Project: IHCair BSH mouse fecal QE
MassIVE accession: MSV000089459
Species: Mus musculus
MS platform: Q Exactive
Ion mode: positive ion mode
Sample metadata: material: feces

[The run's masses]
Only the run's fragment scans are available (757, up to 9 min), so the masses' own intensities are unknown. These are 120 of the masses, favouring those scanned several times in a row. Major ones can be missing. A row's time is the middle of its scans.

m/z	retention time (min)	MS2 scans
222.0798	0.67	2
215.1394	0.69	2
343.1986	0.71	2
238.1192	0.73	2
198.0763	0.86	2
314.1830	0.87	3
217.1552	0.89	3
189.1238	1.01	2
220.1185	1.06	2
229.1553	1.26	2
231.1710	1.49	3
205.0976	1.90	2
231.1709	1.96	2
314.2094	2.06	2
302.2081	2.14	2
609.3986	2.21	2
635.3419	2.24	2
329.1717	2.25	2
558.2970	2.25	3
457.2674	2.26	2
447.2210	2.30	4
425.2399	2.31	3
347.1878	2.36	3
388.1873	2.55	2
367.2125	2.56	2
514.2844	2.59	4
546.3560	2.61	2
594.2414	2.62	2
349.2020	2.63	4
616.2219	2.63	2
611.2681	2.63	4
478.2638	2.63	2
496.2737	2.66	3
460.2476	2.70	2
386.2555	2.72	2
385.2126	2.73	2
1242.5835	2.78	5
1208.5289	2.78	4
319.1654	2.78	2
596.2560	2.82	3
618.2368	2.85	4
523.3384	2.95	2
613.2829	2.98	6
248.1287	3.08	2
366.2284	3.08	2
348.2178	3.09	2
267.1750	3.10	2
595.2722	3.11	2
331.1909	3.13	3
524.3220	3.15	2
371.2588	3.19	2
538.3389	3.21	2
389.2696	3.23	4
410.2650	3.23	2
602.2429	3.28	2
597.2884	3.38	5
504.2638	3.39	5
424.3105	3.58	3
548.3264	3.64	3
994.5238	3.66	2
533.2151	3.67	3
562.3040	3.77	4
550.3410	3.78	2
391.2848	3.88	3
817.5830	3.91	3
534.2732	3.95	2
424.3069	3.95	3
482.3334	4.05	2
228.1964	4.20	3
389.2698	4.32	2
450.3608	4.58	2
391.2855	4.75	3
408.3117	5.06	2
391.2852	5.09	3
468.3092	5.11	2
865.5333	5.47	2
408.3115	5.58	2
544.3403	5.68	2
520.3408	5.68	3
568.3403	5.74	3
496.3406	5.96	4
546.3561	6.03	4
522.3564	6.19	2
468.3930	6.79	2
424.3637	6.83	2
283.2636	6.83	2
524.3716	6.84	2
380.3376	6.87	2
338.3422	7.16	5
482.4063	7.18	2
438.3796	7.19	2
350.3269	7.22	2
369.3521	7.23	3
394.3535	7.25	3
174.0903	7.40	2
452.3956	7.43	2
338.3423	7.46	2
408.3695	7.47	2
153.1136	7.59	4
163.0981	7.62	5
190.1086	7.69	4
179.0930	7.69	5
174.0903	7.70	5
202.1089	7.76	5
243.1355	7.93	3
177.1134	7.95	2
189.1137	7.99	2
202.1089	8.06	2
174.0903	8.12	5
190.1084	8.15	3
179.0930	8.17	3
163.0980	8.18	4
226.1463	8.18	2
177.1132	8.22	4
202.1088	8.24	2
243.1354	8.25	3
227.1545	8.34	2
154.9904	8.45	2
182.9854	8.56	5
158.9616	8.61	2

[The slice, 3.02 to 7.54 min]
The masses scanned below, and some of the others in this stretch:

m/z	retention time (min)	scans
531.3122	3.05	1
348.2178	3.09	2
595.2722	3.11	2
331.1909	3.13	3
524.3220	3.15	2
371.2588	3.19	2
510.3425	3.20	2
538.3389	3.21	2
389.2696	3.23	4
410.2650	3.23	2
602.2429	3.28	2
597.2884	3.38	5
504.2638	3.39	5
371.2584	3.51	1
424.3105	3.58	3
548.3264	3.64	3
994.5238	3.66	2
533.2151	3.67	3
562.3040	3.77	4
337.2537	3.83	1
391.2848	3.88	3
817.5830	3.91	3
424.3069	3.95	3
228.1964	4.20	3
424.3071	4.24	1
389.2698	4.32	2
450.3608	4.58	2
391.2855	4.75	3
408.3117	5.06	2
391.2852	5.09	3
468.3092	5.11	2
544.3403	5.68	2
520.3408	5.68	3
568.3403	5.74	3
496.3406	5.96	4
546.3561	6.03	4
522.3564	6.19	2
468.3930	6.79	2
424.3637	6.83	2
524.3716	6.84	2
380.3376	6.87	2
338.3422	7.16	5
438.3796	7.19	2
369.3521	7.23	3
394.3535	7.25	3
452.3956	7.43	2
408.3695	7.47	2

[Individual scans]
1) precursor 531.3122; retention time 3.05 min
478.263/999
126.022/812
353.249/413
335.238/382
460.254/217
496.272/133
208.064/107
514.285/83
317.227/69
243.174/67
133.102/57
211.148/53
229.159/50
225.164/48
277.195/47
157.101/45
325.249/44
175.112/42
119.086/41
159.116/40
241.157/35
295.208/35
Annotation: Best ion formula, uncertain: C26H47N2O7S+. Likely class: Steroids and steroid derivatives.
Assigned peaks: 119.086: C9H11+ | 126.022: C2H8NO3S+ | 133.102: C10H13+ | 157.101: C12H13+ | 175.112: C12H15O+ | 208.064: C7H14NO4S+ | 211.148: C16H19+ | 225.164: C17H21+ | 229.159: C16H21O+ | 243.174: C17H23O+ | 325.249: C18H33N2O3+ | 460.254: C26H38NO4S+ | 478.263: C26H40NO5S+ loss of 2 H2O + NH3 | 496.272: C26H42NO6S+ loss of H2O + NH3 | 514.285: C26H44NO7S+ loss of NH3
Candidates for C26H43NO7S [M+NH4]+, with the chance of each: CC(CCC(=O)NCCS(=O)(=O)O)C1CCC2C3C(=O)C(O)C4CC(O)CCC4(C)C3CCC12C (in silico), p=0.14 | other, p=0.86

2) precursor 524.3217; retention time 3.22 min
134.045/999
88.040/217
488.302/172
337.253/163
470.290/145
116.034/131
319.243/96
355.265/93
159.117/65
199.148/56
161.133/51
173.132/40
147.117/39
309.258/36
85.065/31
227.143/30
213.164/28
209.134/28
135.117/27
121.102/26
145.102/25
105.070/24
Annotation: Ion C28H46NO8+, likely [M+H]+ of C28H45NO8; structure open. Likely class: Steroids and steroid derivatives.
Assigned peaks: 88.040: C3H6NO2+ | 116.034: C4H6NO3+ | 134.045: C4H8NO4+ | 159.117: C12H15+ | 161.133: C12H17+ | 199.148: C15H19+ | 470.290: C28H40NO5+ loss of 3 H2O | 488.302: C28H42NO6+ loss of 2 H2O

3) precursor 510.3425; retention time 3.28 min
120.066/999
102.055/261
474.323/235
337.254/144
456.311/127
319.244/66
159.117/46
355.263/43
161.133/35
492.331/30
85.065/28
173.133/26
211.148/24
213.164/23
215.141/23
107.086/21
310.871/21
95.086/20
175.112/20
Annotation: Ion C28H48NO7+, likely [M+H]+ of C28H47NO7; structure open. Likely class: Steroids and steroid derivatives.
Assigned peaks: 102.055: C4H8NO2+ | 120.066: C4H10NO3+ | 159.117: C12H15+ | 456.311: C28H42NO4+ loss of 3 H2O | 474.323: C28H44NO5+ loss of 2 H2O
Candidates for C28H47NO7 [M+H]+, with the chance of each: Thr-bMCA, CC(O)C(NC(=O)CCC(C)C1CCC2C3C(O)C(O)C4CC(O)CCC4(C)C3CCC12C)C(=O)O (in silico), p=0.04 | Thr-CA, CC(O)C(NC(=O)CCC(C)C1CCC2C3C(O)CC4CC(O)CCC4(C)C3CC(O)C12C)C(=O)O, p=0.03 | CC(CCC(=O)NC(CCO)C(=O)O)C1CCC2C3C(O)C(O)C4CC(O)CCC4(C)C3CCC12C (in silico), p=0.03 | other, p=0.90

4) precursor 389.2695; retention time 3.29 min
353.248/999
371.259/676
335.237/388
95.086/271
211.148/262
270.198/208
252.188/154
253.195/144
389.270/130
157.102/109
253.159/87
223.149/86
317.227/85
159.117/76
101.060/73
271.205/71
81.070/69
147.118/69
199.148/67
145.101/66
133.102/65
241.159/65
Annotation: Ion formula C24H37O4+; adduct and structure open. Likely class: Steroids and steroid derivatives.
Assigned peaks: 81.070: C6H9+ | 95.086: C7H11+ | 101.060: C5H9O2+ | 133.102: C10H13+ | 145.101: C11H13+ | 147.118: C11H15+ | 157.102: C12H13+ | 159.117: C12H15+ | 199.148: C15H19+ loss of C9H18O4 | 211.148: C16H19+ loss of C8H18O4 | 241.159: C17H21O+ loss of C7H16O3 | 252.188: C19H24+• | 253.195: C19H25+ loss of C5H12O4 | 270.198: C19H26O+• | 271.205: C19H27O+ loss of C5H10O3 | 317.227: C24H29+ | 335.237: C24H31O+ loss of 3 H2O | 353.248: C24H33O2+ loss of 2 H2O | 371.259: C24H35O3+ loss of H2O | 389.270: C24H37O4+ precursor

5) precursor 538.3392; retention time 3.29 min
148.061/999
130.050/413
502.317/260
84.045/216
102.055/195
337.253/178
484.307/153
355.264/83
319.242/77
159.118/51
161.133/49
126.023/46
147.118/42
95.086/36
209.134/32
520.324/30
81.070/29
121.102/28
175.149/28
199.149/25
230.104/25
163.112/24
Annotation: Ion C29H48NO8+, likely [M+H]+ of C29H47NO8; structure open. Likely class: Steroids and steroid derivatives.
Assigned peaks: 84.045: C4H6NO+ | 102.055: C4H8NO2+ | 130.050: C5H8NO3+ | 147.118: C11H15+ | 148.061: C5H10NO4+ | 159.118: C12H15+ | 161.133: C12H17+ | 355.264: C24H35O2+ loss of C5H13NO6 | 484.307: C29H42NO5+ loss of 3 H2O | 502.317: C29H44NO6+ loss of 2 H2O

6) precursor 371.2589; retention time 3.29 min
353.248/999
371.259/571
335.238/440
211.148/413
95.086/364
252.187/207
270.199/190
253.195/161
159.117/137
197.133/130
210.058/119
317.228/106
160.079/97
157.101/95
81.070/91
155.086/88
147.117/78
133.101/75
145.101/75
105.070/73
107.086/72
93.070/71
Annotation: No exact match. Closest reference: 3a,4b,7a-trihydroxy-5b-cholanoic acid, CC(CCC(=O)O)C1CCC2C3C(O)CC4C(O)C(O)CCC4(C)C3CCC12C ([M+H-2H2O]+ 373.2737), shifted by -2.0157 (-H2). That gives C24H35O3+. Treat the relationship as a lead only.
Assigned peaks: 93.070: C7H9+ | 95.086: C7H11+ | 105.070: C8H9+ | 107.086: C8H11+ | 133.101: C10H13+ | 145.101: C11H13+ | 147.117: C11H15+ | 155.086: C12H11+ | 157.101: C12H13+ | 159.117: C12H15+ | 197.133: C15H17+ loss of C9H18O3 | 211.148: C16H19+ loss of C8H16O3 | 252.187: C19H24+• | 253.195: C19H25+ loss of C5H10O3 | 317.228: C24H29+ loss of 3 H2O | 335.238: C24H31O+ loss of 2 H2O | 353.248: C24H33O2+ loss of H2O | 371.259: C24H35O3+ precursor

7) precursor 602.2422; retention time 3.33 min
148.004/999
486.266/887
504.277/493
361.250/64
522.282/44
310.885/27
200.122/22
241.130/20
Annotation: [M+Na]+ of C26H45NO9S2; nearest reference CC(CCC(=O)NCCS(=O)(=O)O)C1CCC2C3CCC4CC(OS(=O)(=O)O)CCC4(C)C3CC(O)C12C, or a close isomer. Ambiguous: CC(CCC(=O)NCCS(=O)(=O)O)C1CCC2C3C(O)CC4CC(OS(=O)(=O)O)CCC4(C)C3CCC12C fits too.
Assigned peaks: 486.266: C25H42O7S+• | 504.277: C26H43NNaO5S+ loss of H2O4S

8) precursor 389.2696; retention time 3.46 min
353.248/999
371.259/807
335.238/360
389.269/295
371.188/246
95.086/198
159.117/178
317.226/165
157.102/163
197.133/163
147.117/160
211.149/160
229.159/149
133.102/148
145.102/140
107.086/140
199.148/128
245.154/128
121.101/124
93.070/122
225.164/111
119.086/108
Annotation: Ion formula C24H37O4+; adduct and structure open. Likely class: Steroids and steroid derivatives.
Assigned peaks: 93.070: C7H9+ | 95.086: C7H11+ | 107.086: C8H11+ | 119.086: C9H11+ | 121.101: C9H13+ | 133.102: C10H13+ | 145.102: C11H13+ | 147.117: C11H15+ | 157.102: C12H13+ | 159.117: C12H15+ | 197.133: C15H17+ loss of C9H20O4 | 199.148: C15H19+ loss of C9H18O4 | 211.149: C16H19+ loss of C8H18O4 | 225.164: C17H21+ loss of C7H16O4 | 229.159: C16H21O+ loss of C8H16O3 | 245.154: C16H21O2+ loss of C8H16O2 | 317.226: C24H29+ | 335.238: C24H31O+ loss of 3 H2O | 353.248: C24H33O2+ loss of 2 H2O | 371.259: C24H35O3+ loss of H2O | 389.269: C24H37O4+ precursor

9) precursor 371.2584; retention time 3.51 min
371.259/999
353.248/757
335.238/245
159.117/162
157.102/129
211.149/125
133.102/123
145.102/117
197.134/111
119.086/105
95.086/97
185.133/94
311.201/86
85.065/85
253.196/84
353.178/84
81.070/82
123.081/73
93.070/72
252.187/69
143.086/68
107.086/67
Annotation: Level 3: related to the [M+H-2H2O]+ ion of 3a,4b,7a-trihydroxy-5b-cholanoic acid, CC(CCC(=O)O)C1CCC2C3C(O)CC4C(O)C(O)CCC4(C)C3CCC12C, with -H2 (-2.0157 Da). Ion formula C24H35O3+. Treat the relationship as a lead only.
Assigned peaks: 93.070: C7H9+ | 95.086: C7H11+ | 107.086: C8H11+ | 119.086: C9H11+ | 133.102: C10H13+ | 143.086: C11H11+ | 145.102: C11H13+ | 157.102: C12H13+ | 159.117: C12H15+ | 185.133: C14H17+ loss of C10H18O3 | 211.149: C16H19+ loss of C8H16O3 | 253.196: C19H25+ loss of C5H10O3 | 335.238: C24H31O+ loss of 2 H2O | 353.248: C24H33O2+ loss of H2O | 371.259: C24H35O3+ precursor

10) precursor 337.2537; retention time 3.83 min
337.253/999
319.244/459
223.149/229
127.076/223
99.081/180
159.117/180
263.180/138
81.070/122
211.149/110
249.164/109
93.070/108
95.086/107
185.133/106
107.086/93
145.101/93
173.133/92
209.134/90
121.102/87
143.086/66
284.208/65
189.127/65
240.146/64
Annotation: Best ion formula, uncertain: C24H33O+.
Assigned peaks: 81.070: C6H9+ | 93.070: C7H9+ | 95.086: C7H11+ | 99.081: C6H11O+ | 107.086: C8H11+ | 121.102: C9H13+ | 143.086: C11H11+ loss of C13H22O | 145.101: C11H13+ loss of C13H20O | 159.117: C12H15+ loss of C12H18O | 173.133: C13H17+ loss of C11H16O | 185.133: C14H17+ loss of C10H16O | 209.134: C16H17+ loss of C8H16O | 211.149: C16H19+ loss of C8H14O | 223.149: C17H19+ loss of C7H14O | 249.164: C19H21+ loss of C5H12O | 263.180: C20H23+ loss of C4H10O | 319.244: C24H31+ loss of H2O | 337.253: C24H33O+ precursor

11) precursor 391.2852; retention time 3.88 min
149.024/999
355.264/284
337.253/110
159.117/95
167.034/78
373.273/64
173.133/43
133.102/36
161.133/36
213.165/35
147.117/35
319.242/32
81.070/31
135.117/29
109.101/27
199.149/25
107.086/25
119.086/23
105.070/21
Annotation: Ion formula C24H39O4+; adduct and structure open. Likely class: Steroids and steroid derivatives.
Assigned peaks: 149.024: C8H5O3+ | 159.117: C12H15+ | 167.034: C8H7O4+ | 173.133: C13H17+ | 337.253: C24H33O+ loss of 3 H2O | 355.264: C24H35O2+ loss of 2 H2O | 373.273: C24H37O3+ loss of H2O

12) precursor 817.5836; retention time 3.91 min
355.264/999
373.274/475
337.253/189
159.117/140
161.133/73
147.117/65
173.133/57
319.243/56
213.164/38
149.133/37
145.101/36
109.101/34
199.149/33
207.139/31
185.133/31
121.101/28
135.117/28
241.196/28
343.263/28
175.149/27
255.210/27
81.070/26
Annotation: Ion formula C48H81O10+; adduct and structure open. Likely class: Steroids and steroid derivatives.
Assigned peaks: 147.117: C11H15+ | 159.117: C12H15+ | 161.133: C12H17+ | 173.133: C13H17+ | 319.243: C24H31+ | 337.253: C24H33O+ | 355.264: C24H35O2+ | 373.274: C24H37O3+

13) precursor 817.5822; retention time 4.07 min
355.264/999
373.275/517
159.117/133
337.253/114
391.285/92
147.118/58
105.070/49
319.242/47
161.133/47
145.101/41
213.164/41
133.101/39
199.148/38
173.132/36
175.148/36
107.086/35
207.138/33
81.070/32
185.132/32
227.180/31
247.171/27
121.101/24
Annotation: Ion formula C48H81O10+; adduct and structure open. Likely class: Steroids and steroid derivatives.
Assigned peaks: 105.070: C8H9+ | 145.101: C11H13+ | 147.118: C11H15+ | 159.117: C12H15+ | 161.133: C12H17+ | 213.164: C16H21+ | 319.242: C24H31+ | 337.253: C24H33O+ | 355.264: C24H35O2+ | 373.275: C24H37O3+ | 391.285: C24H39O4+

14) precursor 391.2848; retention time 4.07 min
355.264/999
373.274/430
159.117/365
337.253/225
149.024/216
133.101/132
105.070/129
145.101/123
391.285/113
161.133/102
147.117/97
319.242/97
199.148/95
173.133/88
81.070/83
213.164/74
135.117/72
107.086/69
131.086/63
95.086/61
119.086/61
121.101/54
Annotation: Ion C24H39O4+, likely [M+H]+ of C24H38O4; structure open. Likely class: Steroids and steroid derivatives.
Assigned peaks: 81.070: C6H9+ | 95.086: C7H11+ | 105.070: C8H9+ | 107.086: C8H11+ | 119.086: C9H11+ | 121.101: C9H13+ | 131.086: C10H11+ | 133.101: C10H13+ | 135.117: C10H15+ | 145.101: C11H13+ | 147.117: C11H15+ | 149.024: C8H5O3+ | 159.117: C12H15+ | 161.133: C12H17+ | 173.133: C13H17+ | 199.148: C15H19+ loss of C9H20O4 | 213.164: C16H21+ loss of C8H18O4 | 319.242: C24H31+ | 337.253: C24H33O+ loss of 3 H2O | 355.264: C24H35O2+ loss of 2 H2O | 373.274: C24H37O3+ loss of H2O | 391.285: C24H39O4+ precursor
Candidates for C24H38O4 [M+H]+, with the chance of each: CC(CCC(=O)O)C1CCC2C3CC(=O)C4CC(O)CCC4(C)C3CCC12C, p=0.09 | 3beta,7beta-Dihydroxychol-5-en-24-oic Acid, CC(CCC(=O)O)C1CCC2C3C(O)C=C4CC(O)CCC4(C)C3CCC12C, p=0.05 | other, p=0.86

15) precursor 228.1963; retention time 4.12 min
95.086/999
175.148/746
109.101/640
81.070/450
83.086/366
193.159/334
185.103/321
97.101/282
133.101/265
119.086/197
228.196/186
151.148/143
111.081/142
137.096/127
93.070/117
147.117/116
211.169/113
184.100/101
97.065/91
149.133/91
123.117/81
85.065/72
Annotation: Ion formula C13H26NO2+; adduct and structure open. Likely class: Fatty Acyls.
Assigned peaks: 81.070: C6H9+ loss of C7H17NO2 | 83.086: C6H11+ loss of C7H15NO2 | 85.065: C5H9O+ loss of C8H17NO | 93.070: C7H9+ | 95.086: C7H11+ loss of C6H15NO2 | 97.065: C6H9O+ loss of C7H17NO | 97.101: C7H13+ loss of C6H13NO2 | 109.101: C8H13+ loss of C5H13NO2 | 111.081: C7H11O+ loss of C6H15NO | 119.086: C9H11+ | 123.117: C9H15+ loss of C4H11NO2 | 133.101: C10H13+ | 147.117: C11H15+ | 149.133: C11H17+ | 151.148: C11H19+ loss of C2H7NO2 | 175.148: C13H19+ loss of 2 H2O + NH3 | 193.159: C13H21O+ loss of H2O + NH3 | 211.169: C13H23O2+ loss of NH3 | 228.196: C13H26NO2+ precursor

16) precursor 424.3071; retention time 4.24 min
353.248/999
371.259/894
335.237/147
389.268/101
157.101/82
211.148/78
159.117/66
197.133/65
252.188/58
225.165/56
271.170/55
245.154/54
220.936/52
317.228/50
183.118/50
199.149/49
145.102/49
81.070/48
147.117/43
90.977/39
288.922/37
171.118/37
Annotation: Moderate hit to 3-Dehydrocholic acid, CC(CCC(=O)O)C1CCC2C3C(O)CC4CC(=O)CCC4(C)C3CC(O)C12C; C24H38O5 as [M+NH4]+. The formula is firmer than the structure. Belongs to Lipids and lipid-like molecules / Steroids and steroid derivatives.
Assigned peaks: 81.070: C6H9+ | 145.102: C11H13+ | 147.117: C11H15+ | 157.101: C12H13+ | 159.117: C12H15+ | 171.118: C13H15+ | 183.118: C14H15+ | 197.133: C15H17+ | 199.149: C15H19+ | 211.148: C16H19+ | 335.237: C24H31O+ | 353.248: C24H33O2+ | 371.259: C24H35O3+ loss of 2 H2O + NH3

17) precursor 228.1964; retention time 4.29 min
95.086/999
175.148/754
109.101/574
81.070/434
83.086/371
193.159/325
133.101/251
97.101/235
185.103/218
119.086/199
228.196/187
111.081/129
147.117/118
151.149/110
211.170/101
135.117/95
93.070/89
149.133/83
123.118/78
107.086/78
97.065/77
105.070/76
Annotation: Ion formula C13H26NO2+; adduct and structure open. Likely class: Fatty Acyls.
Assigned peaks: 81.070: C6H9+ loss of C7H17NO2 | 83.086: C6H11+ loss of C7H15NO2 | 93.070: C7H9+ | 95.086: C7H11+ loss of C6H15NO2 | 97.065: C6H9O+ loss of C7H17NO | 97.101: C7H13+ loss of C6H13NO2 | 105.070: C8H9+ | 107.086: C8H11+ | 109.101: C8H13+ loss of C5H13NO2 | 111.081: C7H11O+ loss of C6H15NO | 119.086: C9H11+ | 123.118: C9H15+ loss of C4H11NO2 | 133.101: C10H13+ | 135.117: C10H15+ | 147.117: C11H15+ | 149.133: C11H17+ | 151.149: C11H19+ loss of C2H7NO2 | 175.148: C13H19+ loss of 2 H2O + NH3 | 193.159: C13H21O+ loss of H2O + NH3 | 211.170: C13H23O2+ loss of NH3 | 228.196: C13H26NO2+ precursor

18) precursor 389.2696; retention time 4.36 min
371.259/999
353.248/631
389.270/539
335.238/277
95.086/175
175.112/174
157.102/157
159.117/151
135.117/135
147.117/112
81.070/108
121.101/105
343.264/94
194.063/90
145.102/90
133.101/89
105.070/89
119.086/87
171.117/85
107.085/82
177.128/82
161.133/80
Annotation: Elutes with scan 16, and together they fit one molecule, C24H38O5, as [M+NH4]+ there and [M+H-H2O]+ here. So this ion is probably C24H37O4+.
Assigned peaks: 81.070: C6H9+ | 95.086: C7H11+ | 105.070: C8H9+ | 107.085: C8H11+ | 119.086: C9H11+ | 121.101: C9H13+ | 133.101: C10H13+ | 135.117: C10H15+ | 145.102: C11H13+ | 147.117: C11H15+ | 157.102: C12H13+ | 159.117: C12H15+ | 161.133: C12H17+ | 171.117: C13H15+ | 175.112: C12H15O+ | 177.128: C12H17O+ | 335.238: C24H31O+ loss of 3 H2O | 343.264: C23H35O2+ loss of CH2O2 | 353.248: C24H33O2+ loss of 2 H2O | 371.259: C24H35O3+ loss of H2O | 389.270: C24H37O4+ precursor

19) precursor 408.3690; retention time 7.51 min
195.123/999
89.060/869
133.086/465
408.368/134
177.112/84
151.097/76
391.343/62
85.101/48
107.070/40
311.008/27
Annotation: [M+NH4]+ of C22H46O5; a weak lead is 2-[2-[2-(2-tetradecoxyethoxy)ethoxy]ethoxy]ethanol, CCCCCCCCCCCCCCOCCOCCOCCOCCO or something close to it. Likely class: Organooxygen compounds.
Assigned peaks: 85.101: C6H13+ | 107.070: C4H11O3+ | 151.097: C6H15O4+ | 195.123: C8H19O5+ | 391.343: C22H47O5+ loss of NH3 | 408.368: C22H50NO5+ precursor

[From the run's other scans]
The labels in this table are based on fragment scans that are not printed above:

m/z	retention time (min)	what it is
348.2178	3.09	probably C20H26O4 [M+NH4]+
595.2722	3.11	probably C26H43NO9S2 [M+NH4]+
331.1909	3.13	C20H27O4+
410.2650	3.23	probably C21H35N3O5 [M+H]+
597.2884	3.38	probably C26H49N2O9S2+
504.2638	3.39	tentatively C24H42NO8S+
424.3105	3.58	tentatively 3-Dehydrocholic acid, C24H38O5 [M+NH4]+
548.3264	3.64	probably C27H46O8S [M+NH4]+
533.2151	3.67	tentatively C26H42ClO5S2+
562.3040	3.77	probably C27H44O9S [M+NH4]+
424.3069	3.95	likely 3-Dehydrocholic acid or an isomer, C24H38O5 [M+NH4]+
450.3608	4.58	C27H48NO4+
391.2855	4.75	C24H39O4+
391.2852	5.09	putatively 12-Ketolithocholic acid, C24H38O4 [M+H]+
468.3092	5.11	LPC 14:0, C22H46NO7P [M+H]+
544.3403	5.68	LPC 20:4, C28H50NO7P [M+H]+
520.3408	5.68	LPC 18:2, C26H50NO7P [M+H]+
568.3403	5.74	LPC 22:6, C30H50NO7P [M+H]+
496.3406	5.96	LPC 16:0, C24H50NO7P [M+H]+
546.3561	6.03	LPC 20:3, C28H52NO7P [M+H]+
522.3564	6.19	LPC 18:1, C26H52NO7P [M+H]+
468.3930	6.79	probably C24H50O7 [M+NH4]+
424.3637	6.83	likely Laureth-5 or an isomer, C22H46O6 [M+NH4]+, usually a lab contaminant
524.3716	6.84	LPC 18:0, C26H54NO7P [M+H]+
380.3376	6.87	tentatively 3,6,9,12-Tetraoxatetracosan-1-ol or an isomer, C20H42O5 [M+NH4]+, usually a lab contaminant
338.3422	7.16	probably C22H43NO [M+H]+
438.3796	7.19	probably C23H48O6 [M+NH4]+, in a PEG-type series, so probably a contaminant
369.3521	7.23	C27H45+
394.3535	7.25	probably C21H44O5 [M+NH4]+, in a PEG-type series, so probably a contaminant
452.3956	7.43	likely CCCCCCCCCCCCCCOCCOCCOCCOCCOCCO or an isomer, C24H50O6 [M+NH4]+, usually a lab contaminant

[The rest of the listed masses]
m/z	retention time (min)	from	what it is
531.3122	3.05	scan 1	tentatively C26H47N2O7S+
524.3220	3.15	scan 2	probably C28H45NO8 [M+H]+
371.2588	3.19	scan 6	C24H35O3+
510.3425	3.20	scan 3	probably C28H47NO7 [M+H]+
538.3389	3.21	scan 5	probably C29H47NO8 [M+H]+
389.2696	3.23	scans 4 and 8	C24H37O4+
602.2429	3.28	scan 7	tentatively CC(CCC(=O)NCCS(=O)(=O)O)C1CCC2C3CCC4CC(OS(=O)(=O)O)CCC4(C)C3CC(O)C12C or an isomer, C26H45NO9S2 [M+Na]+
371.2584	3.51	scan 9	C24H35O3+
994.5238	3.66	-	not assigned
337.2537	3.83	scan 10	tentatively C24H33O+
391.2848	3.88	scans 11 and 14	probably C24H38O4 [M+H]+
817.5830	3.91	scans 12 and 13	C48H81O10+
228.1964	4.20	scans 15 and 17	C13H26NO2+
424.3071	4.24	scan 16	tentatively 3-Dehydrocholic acid or an isomer, C24H38O5 [M+NH4]+
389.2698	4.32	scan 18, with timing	probably [M+H-H2O]+ of the molecule that gives 424.3071 (tentatively 3-Dehydrocholic acid or an isomer)
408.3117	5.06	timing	probably [M+NH4]+ of the molecule that gives 391.2852 (putatively 12-Ketolithocholic acid)
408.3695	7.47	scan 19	tentatively 2-[2-[2-(2-tetradecoxyethoxy)ethoxy]ethoxy]ethanol or an isomer, C22H46O5 [M+NH4]+, usually a lab contaminant

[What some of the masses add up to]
- At 4.24 min, 2 masses probably come from one molecule, tentatively 3-Dehydrocholic acid or an isomer (C24H38O5): 424.3071 [M+NH4]+ and 389.2698 [M+H-H2O]+.
- At 5.09 min, 2 masses probably come from one molecule, putatively 12-Ketolithocholic acid (C24H38O4): 391.2852 [M+H]+ and 408.3117 [M+NH4]+.